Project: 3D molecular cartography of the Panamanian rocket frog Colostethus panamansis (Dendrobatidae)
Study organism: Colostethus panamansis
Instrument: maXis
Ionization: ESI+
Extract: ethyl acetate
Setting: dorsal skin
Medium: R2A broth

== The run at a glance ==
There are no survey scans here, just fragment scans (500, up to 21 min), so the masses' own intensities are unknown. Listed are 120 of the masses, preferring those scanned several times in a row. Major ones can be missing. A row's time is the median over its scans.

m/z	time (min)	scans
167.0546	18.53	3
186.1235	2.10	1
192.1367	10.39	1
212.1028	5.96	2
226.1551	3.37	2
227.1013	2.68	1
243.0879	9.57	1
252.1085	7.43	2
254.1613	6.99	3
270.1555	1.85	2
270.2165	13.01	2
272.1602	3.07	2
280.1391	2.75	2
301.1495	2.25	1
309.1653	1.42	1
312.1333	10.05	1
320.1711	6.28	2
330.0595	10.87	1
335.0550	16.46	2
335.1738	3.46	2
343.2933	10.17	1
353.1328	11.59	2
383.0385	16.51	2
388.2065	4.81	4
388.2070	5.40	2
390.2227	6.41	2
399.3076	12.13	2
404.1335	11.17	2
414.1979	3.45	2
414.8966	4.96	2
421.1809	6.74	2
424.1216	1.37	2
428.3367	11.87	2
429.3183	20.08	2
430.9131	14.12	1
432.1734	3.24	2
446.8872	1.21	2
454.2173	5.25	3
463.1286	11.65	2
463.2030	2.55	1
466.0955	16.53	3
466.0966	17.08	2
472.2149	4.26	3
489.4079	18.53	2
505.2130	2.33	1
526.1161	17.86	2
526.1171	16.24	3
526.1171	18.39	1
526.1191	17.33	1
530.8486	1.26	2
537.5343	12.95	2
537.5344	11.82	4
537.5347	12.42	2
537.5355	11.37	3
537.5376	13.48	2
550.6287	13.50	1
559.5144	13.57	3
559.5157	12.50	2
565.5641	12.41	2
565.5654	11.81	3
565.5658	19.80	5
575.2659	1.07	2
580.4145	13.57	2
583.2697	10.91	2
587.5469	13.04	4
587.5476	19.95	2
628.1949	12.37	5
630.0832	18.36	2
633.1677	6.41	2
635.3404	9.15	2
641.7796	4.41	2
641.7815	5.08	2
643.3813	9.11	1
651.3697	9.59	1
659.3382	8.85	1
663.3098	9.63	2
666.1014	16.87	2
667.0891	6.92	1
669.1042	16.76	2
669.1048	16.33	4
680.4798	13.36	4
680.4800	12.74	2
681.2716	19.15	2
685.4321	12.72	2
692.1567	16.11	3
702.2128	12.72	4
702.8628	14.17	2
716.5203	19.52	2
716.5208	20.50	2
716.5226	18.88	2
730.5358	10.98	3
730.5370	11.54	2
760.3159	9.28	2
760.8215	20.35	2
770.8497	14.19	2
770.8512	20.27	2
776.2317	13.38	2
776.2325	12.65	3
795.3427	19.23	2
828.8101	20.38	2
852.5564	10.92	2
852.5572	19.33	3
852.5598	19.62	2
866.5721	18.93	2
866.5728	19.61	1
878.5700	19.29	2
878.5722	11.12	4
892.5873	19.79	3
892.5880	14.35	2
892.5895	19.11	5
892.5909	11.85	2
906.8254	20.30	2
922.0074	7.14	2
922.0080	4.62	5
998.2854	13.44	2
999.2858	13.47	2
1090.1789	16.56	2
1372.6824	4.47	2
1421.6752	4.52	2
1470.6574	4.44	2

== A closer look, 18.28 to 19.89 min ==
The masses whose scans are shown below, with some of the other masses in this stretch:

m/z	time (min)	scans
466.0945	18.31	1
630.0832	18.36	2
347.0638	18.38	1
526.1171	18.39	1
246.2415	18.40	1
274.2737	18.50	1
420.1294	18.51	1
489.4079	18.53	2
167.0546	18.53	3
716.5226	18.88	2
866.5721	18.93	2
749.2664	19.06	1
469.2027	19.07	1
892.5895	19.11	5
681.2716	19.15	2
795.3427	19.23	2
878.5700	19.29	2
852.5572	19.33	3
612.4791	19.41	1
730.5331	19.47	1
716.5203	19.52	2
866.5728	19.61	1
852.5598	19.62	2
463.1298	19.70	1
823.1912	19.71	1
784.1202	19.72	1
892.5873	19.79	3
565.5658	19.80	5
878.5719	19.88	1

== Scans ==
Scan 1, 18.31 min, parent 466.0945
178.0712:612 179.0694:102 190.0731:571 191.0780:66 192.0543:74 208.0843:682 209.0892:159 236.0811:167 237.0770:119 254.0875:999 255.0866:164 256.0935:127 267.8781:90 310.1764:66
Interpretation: C14H21N5O11P+; most likely C14H20N5O11P as [M+H]+. No structure assigned. Confidence 0.74. Class: Purine nucleotides. A better scan would help confirm this.
Chance of each structure for C14H20N5O11P [M+H]+:
0.14 O=C(O)C(CCO)Nc1nc2c(ncn2C2OC(COP(=O)(O)O)C(O)C2O)c(=O)[nH]1
0.05 CC(Nc1nc2c(ncn2C2OC(COP(=O)(O)O)C(O)C2O)c(=O)[nH]1)C(O)C(=O)O (in silico)
0.81 something else

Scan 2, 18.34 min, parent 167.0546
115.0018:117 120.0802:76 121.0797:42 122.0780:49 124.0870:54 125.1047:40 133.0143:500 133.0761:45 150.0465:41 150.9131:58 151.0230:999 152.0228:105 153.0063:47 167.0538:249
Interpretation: Best ion formula, uncertain: C5H11O6+. Confidence 0.86.
Chance of each structure for C5H10O6 [M+H]+:
0.18 Xylonic acid, O=C(O)C(O)C(O)C(O)CO
0.05 Xylan,Birch, OC1OC(O)C(O)C(O)C1O
0.77 something else
Annotated peaks:
m/z 115.0018 C4H3O4+
m/z 133.0143 C4H5O5+
m/z 151.0230 C4H7O6+
m/z 167.0538 C5H11O6+ precursor

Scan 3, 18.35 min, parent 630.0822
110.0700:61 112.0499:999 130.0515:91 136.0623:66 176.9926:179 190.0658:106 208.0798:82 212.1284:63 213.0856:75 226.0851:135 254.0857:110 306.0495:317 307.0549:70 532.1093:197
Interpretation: Best ion formula, uncertain: C18H26N5O16P2+. Confidence 0.58.
Chance of each structure for C18H25N5O16P2 [M+H]+:
0.20 Nc1ccn(C2OC(COP(=O)(O)OP(=O)(O)OCC3OC(n4ccc(=O)[nH]c4=O)C(O)C3O)C(O)C2O)c(=O)n1
0.14 Nc1ccn(C2OC(COP(=O)(O)O)C(OP(=O)(O)OCC3OC(n4ccc(=O)[nH]c4=O)C(O)C3O)C2O)c(=O)n1
0.03 Nc1ccn(C2OC(COP(=O)(O)O)C(O)C2OP(=O)(O)OCC2OC(n3ccc(=O)[nH]c3=O)C(O)C2O)c(=O)n1
0.63 something else
Annotated peaks:
m/z 110.0700 C5H8N3+
m/z 112.0499 C4H6N3O+
m/z 532.1093 C18H23N5O12P+

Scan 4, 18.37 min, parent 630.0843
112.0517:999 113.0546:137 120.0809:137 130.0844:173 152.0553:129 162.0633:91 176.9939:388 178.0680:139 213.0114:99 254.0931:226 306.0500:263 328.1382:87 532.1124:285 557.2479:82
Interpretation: Best ion formula, uncertain: C18H26N5O16P2+. Confidence 0.58.
Chance of each structure for C18H25N5O16P2 [M+H]+:
0.20 Nc1ccn(C2OC(COP(=O)(O)OP(=O)(O)OCC3OC(n4ccc(=O)[nH]c4=O)C(O)C3O)C(O)C2O)c(=O)n1
0.05 Nc1ccn(C2OC(COP(=O)(O)OC3C(COP(=O)(O)O)OC(n4ccc(=O)[nH]c4=O)C3O)C(O)C2O)c(=O)n1
0.05 Nc1ccn(C2OC(COP(=O)(O)O)C(OP(=O)(O)OCC3OC(n4ccc(=O)[nH]c4=O)C(O)C3O)C2O)c(=O)n1
0.03 Nc1ccn(C2OC(COP(=O)(O)OC3C(O)C(COP(=O)(O)O)OC3n3ccc(=O)[nH]c3=O)C(O)C2O)c(=O)n1
0.67 something else
Annotated peaks:
m/z 120.0809 C8H10N+
m/z 176.9939 C5H6O5P+

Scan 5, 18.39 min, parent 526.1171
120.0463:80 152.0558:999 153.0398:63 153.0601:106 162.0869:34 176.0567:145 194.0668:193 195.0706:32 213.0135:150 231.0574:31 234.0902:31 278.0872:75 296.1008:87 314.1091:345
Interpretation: C16H25N5O13P+; most likely C16H24N5O13P as [M+H]+. No structure assigned. Confidence 0.80. Class: Purine nucleotides.
Annotated peaks:
m/z 120.0463 C7H6NO+

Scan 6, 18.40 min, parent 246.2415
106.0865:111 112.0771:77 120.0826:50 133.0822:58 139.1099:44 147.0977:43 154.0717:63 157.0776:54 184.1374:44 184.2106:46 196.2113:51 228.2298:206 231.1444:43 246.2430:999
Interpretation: Best ion formula, uncertain: C14H32NO2+.

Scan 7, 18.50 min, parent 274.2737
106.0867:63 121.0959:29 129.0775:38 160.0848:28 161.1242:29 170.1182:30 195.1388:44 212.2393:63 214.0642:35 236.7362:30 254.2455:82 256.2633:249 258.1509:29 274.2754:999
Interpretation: Best ion formula, uncertain: C16H36NO2+.

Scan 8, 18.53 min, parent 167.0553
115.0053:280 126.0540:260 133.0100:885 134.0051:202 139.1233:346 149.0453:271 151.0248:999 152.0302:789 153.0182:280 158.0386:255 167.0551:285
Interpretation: Best ion formula, uncertain: C5H11O6+. A better scan would help confirm this. Much of the strong signal is not assigned to this ion.

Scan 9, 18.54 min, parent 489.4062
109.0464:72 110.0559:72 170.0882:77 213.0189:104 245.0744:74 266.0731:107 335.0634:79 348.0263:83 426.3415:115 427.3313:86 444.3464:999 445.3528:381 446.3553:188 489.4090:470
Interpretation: Best ion formula, uncertain: C30H53N2O3+. Confidence 0.60.
Annotated peaks:
m/z 426.3415 C28H44NO2+
m/z 427.3313 C27H43N2O2+
m/z 444.3464 C28H46NO3+
m/z 489.4090 C30H53N2O3+ precursor

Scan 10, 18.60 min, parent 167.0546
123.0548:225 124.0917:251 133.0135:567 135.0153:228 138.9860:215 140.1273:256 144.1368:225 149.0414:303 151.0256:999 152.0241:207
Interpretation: Best ion formula, uncertain: C5H11O6+. A better scan would help confirm this.

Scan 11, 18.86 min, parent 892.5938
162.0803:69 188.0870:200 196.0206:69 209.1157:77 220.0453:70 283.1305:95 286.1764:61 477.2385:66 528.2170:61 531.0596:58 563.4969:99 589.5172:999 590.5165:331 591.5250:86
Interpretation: Best ion formula, uncertain: C46H87NO13P+. A better scan would help confirm this. Confidence 0.67.
Annotated peaks:
m/z 209.1157 C12H17O3+
m/z 220.0453 C7H10NO7+
m/z 286.1764 C11H29NO5P+
m/z 528.2170 C21H39NO12P+
m/z 590.5165 C37H68NO4+

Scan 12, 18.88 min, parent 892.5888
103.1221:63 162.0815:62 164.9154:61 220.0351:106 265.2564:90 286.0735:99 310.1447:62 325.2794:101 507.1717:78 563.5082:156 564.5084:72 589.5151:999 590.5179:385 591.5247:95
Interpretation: Best ion formula, uncertain: C46H87NO13P+. A better scan would help confirm this. Confidence 0.68.
Annotated peaks:
m/z 220.0351 C7H11NO5P+
m/z 563.5082 C36H67O4+
m/z 564.5084 C32H71NO4P+

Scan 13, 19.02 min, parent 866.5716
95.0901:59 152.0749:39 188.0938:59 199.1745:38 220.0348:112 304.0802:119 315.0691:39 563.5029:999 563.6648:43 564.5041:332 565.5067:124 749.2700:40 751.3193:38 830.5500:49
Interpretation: Best ion formula, uncertain: C44H85NO13P+. Confidence 0.66.
Annotated peaks:
m/z 188.0938 C8H14NO4+
m/z 563.5029 C36H67O4+
m/z 830.5500 C44H81NO11P+

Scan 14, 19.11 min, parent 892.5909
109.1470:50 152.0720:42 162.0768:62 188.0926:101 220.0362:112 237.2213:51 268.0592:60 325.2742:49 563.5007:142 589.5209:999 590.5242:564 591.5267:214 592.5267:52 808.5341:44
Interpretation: Best ion formula, uncertain: C46H87NO13P+. Confidence 0.69.
Annotated peaks:
m/z 152.0720 C8H10NO2+
m/z 162.0768 C6H12NO4+
m/z 188.0926 C8H14NO4+
m/z 220.0362 C7H11NO5P+
m/z 237.2213 C16H29O+
m/z 325.2742 C20H37O3+
m/z 589.5209 C38H69O4+
m/z 590.5242 C34H73NO4P+
m/z 808.5341 C41H79NO12P+

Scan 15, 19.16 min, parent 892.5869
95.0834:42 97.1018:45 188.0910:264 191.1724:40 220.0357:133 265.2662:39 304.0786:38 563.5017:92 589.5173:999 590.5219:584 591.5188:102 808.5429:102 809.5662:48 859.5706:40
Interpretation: Best ion formula, uncertain: C46H87NO13P+. Confidence 0.69.
Annotated peaks:
m/z 97.1018 C7H13+
m/z 188.0910 C8H14NO4+
m/z 220.0357 C7H11NO5P+
m/z 590.5219 C34H73NO4P+

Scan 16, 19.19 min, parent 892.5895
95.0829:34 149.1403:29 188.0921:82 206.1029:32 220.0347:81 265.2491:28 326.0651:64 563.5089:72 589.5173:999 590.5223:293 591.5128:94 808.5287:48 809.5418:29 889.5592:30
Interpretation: Probably PI 37:3, C46H83O13P, as [M+NH4]+. Confidence 0.75.
Annotated peaks:
m/z 188.0921 C8H14NO4+
m/z 563.5089 C36H67O4+
m/z 808.5287 C41H79NO12P+

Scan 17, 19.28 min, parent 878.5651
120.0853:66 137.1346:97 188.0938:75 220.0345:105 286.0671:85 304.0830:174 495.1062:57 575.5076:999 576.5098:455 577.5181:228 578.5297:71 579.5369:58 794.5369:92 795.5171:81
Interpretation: Best ion formula, uncertain: C45H85NO13P+. A better scan would help confirm this. Confidence 0.60.
Annotated peaks:
m/z 188.0938 C8H14NO4+
m/z 304.0830 C15H14NO6+
m/z 575.5076 C37H67O4+
m/z 577.5181 C37H69O4+
m/z 578.5297 C33H73NO4P+
m/z 579.5369 C37H71O4+

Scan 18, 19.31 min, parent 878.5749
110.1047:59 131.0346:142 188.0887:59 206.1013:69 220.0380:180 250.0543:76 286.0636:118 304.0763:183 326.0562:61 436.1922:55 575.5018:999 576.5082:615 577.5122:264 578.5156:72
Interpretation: Best ion formula, uncertain: C45H85NO13P+. Confidence 0.60. Class: Glycerophospholipids.
Annotated peaks:
m/z 131.0346 C5H7O4+
m/z 206.1013 C8H16NO5+
m/z 250.0543 C8H12NO8+
m/z 326.0562 C17H13NO4P+
m/z 576.5082 C33H71NO4P+

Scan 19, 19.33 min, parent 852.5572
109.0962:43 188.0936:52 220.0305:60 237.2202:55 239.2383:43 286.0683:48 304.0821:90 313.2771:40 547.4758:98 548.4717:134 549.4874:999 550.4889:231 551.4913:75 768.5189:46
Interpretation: A weak lead: PI 34:2, C43H79O13P, [M+NH4]+. Confidence 0.59.
Annotated peaks:
m/z 188.0936 C8H14NO4+
m/z 237.2202 C16H29O+
m/z 239.2383 C16H31O+
m/z 547.4758 C35H63O4+
m/z 549.4874 C35H65O4+

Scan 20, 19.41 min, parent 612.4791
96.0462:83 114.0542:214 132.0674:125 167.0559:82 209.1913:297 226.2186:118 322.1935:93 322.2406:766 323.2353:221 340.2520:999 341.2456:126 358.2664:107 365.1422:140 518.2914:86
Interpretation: Fragments with one fitting formula: 96.0462 C5H6NO+.

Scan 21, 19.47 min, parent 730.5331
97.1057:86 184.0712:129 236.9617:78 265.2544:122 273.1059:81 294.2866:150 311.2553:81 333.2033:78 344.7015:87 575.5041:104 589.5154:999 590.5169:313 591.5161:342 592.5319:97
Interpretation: Best ion formula, uncertain: C40H77NO8P+. Confidence 0.88. Class: Glycerophospholipids.
Annotated peaks:
m/z 184.0712 C5H15NO4P+
m/z 265.2544 C18H33O+
m/z 311.2553 C19H35O3+
m/z 333.2033 C20H29O4+
m/z 575.5041 C37H67O4+
m/z 589.5154 C38H69O4+
m/z 592.5319 C37H70NO4+

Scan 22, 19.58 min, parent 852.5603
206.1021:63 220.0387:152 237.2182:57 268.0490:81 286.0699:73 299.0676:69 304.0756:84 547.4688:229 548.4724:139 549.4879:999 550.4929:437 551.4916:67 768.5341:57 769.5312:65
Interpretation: Best ion formula, uncertain: C43H83NO13P+. Confidence 0.58.
Annotated peaks:
m/z 206.1021 C8H16NO5+
m/z 549.4879 C35H65O4+

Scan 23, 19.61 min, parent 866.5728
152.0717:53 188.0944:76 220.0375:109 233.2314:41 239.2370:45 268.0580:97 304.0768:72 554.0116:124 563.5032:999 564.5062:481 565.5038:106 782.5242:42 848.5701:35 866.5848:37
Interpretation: Best ion formula, uncertain: C44H85NO13P+. Confidence 0.66.
Annotated peaks:
m/z 152.0717 C8H10NO2+
m/z 239.2370 C16H31O+
m/z 563.5032 C36H67O4+
m/z 866.5848 C44H85NO13P+ precursor

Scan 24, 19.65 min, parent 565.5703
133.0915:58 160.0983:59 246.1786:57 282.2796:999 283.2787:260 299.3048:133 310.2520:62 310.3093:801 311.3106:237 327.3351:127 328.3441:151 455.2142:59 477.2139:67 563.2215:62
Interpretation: Tentatively N-[2-(hexadecanoylamino)ethyl]octadecanamide, CCCCCCCCCCCCCCCCCC(=O)NCCNC(=O)CCCCCCCCCCCCCCC or a related isomer (C36H72N2O2, [M+H]+). A better scan would help confirm this. Confidence 0.68.
Annotated peaks:
m/z 282.2796 C18H36NO+
m/z 299.3048 C18H39N2O+
m/z 310.3093 C20H40NO+
m/z 327.3351 C20H43N2O+

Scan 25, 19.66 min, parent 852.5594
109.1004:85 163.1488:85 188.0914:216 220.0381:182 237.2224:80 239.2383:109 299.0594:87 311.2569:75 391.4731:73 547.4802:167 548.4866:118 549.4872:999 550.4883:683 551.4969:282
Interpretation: Best ion formula, uncertain: C43H83NO13P+. Confidence 0.75.
Annotated peaks:
m/z 109.1004 C8H13+
m/z 163.1488 C12H19+
m/z 188.0914 C8H14NO4+
m/z 237.2224 C16H29O+
m/z 239.2383 C16H31O+
m/z 311.2569 C19H35O3+
m/z 549.4872 C35H65O4+

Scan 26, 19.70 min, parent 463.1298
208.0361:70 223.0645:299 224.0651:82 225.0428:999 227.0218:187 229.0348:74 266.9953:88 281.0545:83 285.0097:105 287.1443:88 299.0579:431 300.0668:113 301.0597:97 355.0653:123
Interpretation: Reads as siloxane background ion. Confidence 0.84.

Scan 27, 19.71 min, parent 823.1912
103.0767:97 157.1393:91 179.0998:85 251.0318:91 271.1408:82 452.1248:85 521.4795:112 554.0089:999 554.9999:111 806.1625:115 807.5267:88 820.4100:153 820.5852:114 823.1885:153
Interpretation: Neutral losses: NH3 to 806.1625.

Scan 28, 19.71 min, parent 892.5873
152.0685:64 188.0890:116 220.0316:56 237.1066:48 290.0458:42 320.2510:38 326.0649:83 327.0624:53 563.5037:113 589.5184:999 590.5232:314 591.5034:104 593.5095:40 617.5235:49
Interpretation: A weak lead: PI 37:3, C46H83O13P, [M+NH4]+. A better scan would help confirm this. Confidence 0.69.
Annotated peaks:
m/z 563.5037 C36H67O4+
m/z 589.5184 C38H69O4+
m/z 591.5034 C37H67O5+

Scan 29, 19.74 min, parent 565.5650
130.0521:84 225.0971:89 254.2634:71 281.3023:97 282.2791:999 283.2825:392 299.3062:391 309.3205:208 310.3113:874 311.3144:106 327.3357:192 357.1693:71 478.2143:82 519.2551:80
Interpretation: Tentatively N-[2-(hexadecanoylamino)ethyl]octadecanamide, CCCCCCCCCCCCCCCCCC(=O)NCCNC(=O)CCCCCCCCCCCCCCC or a related isomer (C36H72N2O2, [M+H]+). A better scan would help confirm this. Confidence 0.68.
Annotated peaks:
m/z 282.2791 C18H36NO+
m/z 299.3062 C18H39N2O+
m/z 310.3113 C20H40NO+
m/z 327.3357 C20H43N2O+

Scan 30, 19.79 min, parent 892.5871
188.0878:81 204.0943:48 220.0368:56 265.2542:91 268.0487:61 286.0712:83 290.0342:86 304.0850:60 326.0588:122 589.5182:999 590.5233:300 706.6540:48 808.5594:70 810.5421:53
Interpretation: A weak lead: PI 37:3, C46H83O13P, [M+NH4]+. Confidence 0.58.
Annotated peaks:
m/z 265.2542 C18H33O+
m/z 589.5182 C38H69O4+

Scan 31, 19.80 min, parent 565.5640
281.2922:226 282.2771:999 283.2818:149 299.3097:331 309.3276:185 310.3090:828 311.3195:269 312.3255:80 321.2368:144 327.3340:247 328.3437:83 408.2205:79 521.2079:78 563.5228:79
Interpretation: Tentatively N-[2-(hexadecanoylamino)ethyl]octadecanamide, CCCCCCCCCCCCCCCCCC(=O)NCCNC(=O)CCCCCCCCCCCCCCC or a related isomer (C36H72N2O2, [M+H]+). A better scan would help confirm this. Confidence 0.69.
Annotated peaks:
m/z 281.2922 C18H37N2+
m/z 282.2771 C18H36NO+
m/z 309.3276 C20H41N2+
m/z 310.3090 C20H40NO+
m/z 327.3340 C20H43N2O+

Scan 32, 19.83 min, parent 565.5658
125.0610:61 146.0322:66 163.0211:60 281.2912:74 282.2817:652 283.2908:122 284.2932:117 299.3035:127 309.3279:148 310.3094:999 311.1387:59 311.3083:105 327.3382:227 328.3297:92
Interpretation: Tentatively N-[2-(hexadecanoylamino)ethyl]octadecanamide, CCCCCCCCCCCCCCCCCC(=O)NCCNC(=O)CCCCCCCCCCCCCCC or a related isomer (C36H72N2O2, [M+H]+). A better scan would help confirm this. Confidence 0.69.
Annotated peaks:
m/z 125.0610 C7H9O2+
m/z 282.2817 C18H36NO+
m/z 284.2932 C18H38NO+
m/z 299.3035 C18H39N2O+
m/z 309.3279 C20H41N2+
m/z 310.3094 C20H40NO+
m/z 311.3083 C19H39N2O+
m/z 327.3382 C20H43N2O+

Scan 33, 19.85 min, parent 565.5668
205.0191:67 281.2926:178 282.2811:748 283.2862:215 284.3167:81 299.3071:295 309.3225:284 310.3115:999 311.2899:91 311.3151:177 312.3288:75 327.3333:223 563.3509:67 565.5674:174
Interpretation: Tentatively N-[2-(hexadecanoylamino)ethyl]octadecanamide, CCCCCCCCCCCCCCCCCC(=O)NCCNC(=O)CCCCCCCCCCCCCCC or a related isomer (C36H72N2O2, [M+H]+). Confidence 0.52.
Chance of each structure for C36H72N2O2 [M+H]+:
0.41 N-[2-(hexadecanoylamino)ethyl]octadecanamide, CCCCCCCCCCCCCCCCCC(=O)NCCNC(=O)CCCCCCCCCCCCCCC
0.59 something else
Annotated peaks:
m/z 281.2926 C18H37N2+
m/z 282.2811 C18H36NO+
m/z 299.3071 C18H39N2O+
m/z 310.3115 C20H40NO+
m/z 312.3288 C20H42NO+
m/z 327.3333 C20H43N2O+
m/z 565.5674 C36H73N2O2+ precursor

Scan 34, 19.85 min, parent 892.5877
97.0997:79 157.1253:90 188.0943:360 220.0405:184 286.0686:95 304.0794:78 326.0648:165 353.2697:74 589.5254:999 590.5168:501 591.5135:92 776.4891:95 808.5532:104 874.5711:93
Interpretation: Best ion formula, uncertain: C46H87NO13P+. A better scan would help confirm this. Confidence 0.63.
Annotated peaks:
m/z 97.0997 C7H13+
m/z 353.2697 C21H37O4+
m/z 590.5168 C37H68NO4+
m/z 776.4891 C43H71NO9P+
m/z 874.5711 C46H85NO12P+

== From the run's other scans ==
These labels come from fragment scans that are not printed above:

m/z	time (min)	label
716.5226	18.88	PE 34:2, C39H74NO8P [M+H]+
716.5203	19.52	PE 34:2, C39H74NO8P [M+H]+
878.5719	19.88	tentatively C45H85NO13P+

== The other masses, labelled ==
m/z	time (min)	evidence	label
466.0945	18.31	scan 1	probably C14H20N5O11P [M+H]+
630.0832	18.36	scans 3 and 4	tentatively C18H26N5O16P2+
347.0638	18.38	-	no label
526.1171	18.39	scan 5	probably C16H24N5O13P [M+H]+
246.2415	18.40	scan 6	tentatively C14H32NO2+
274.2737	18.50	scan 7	tentatively C16H36NO2+
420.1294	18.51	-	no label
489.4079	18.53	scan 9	tentatively C30H53N2O3+
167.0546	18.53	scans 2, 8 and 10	tentatively C5H11O6+
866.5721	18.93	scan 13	tentatively C44H85NO13P+
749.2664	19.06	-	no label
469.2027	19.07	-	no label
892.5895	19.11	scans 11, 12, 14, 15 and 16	likely PI 37:3, C46H83O13P [M+NH4]+
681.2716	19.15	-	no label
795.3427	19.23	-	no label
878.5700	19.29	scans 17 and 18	tentatively C45H85NO13P+
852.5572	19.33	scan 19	tentatively PI 34:2, C43H79O13P [M+NH4]+
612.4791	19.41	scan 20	no label
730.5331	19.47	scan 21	tentatively C40H77NO8P+
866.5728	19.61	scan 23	tentatively C44H85NO13P+
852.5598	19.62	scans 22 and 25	tentatively C43H83NO13P+
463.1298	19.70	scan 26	probably a siloxane background ion
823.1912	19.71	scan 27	no label
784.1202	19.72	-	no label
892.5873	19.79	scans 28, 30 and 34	tentatively PI 37:3, C46H83O13P [M+NH4]+
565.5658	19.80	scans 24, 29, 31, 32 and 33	tentatively N-[2-(hexadecanoylamino)ethyl]octadecanamide or an isomer, C36H72N2O2 [M+H]+, usually a lab contaminant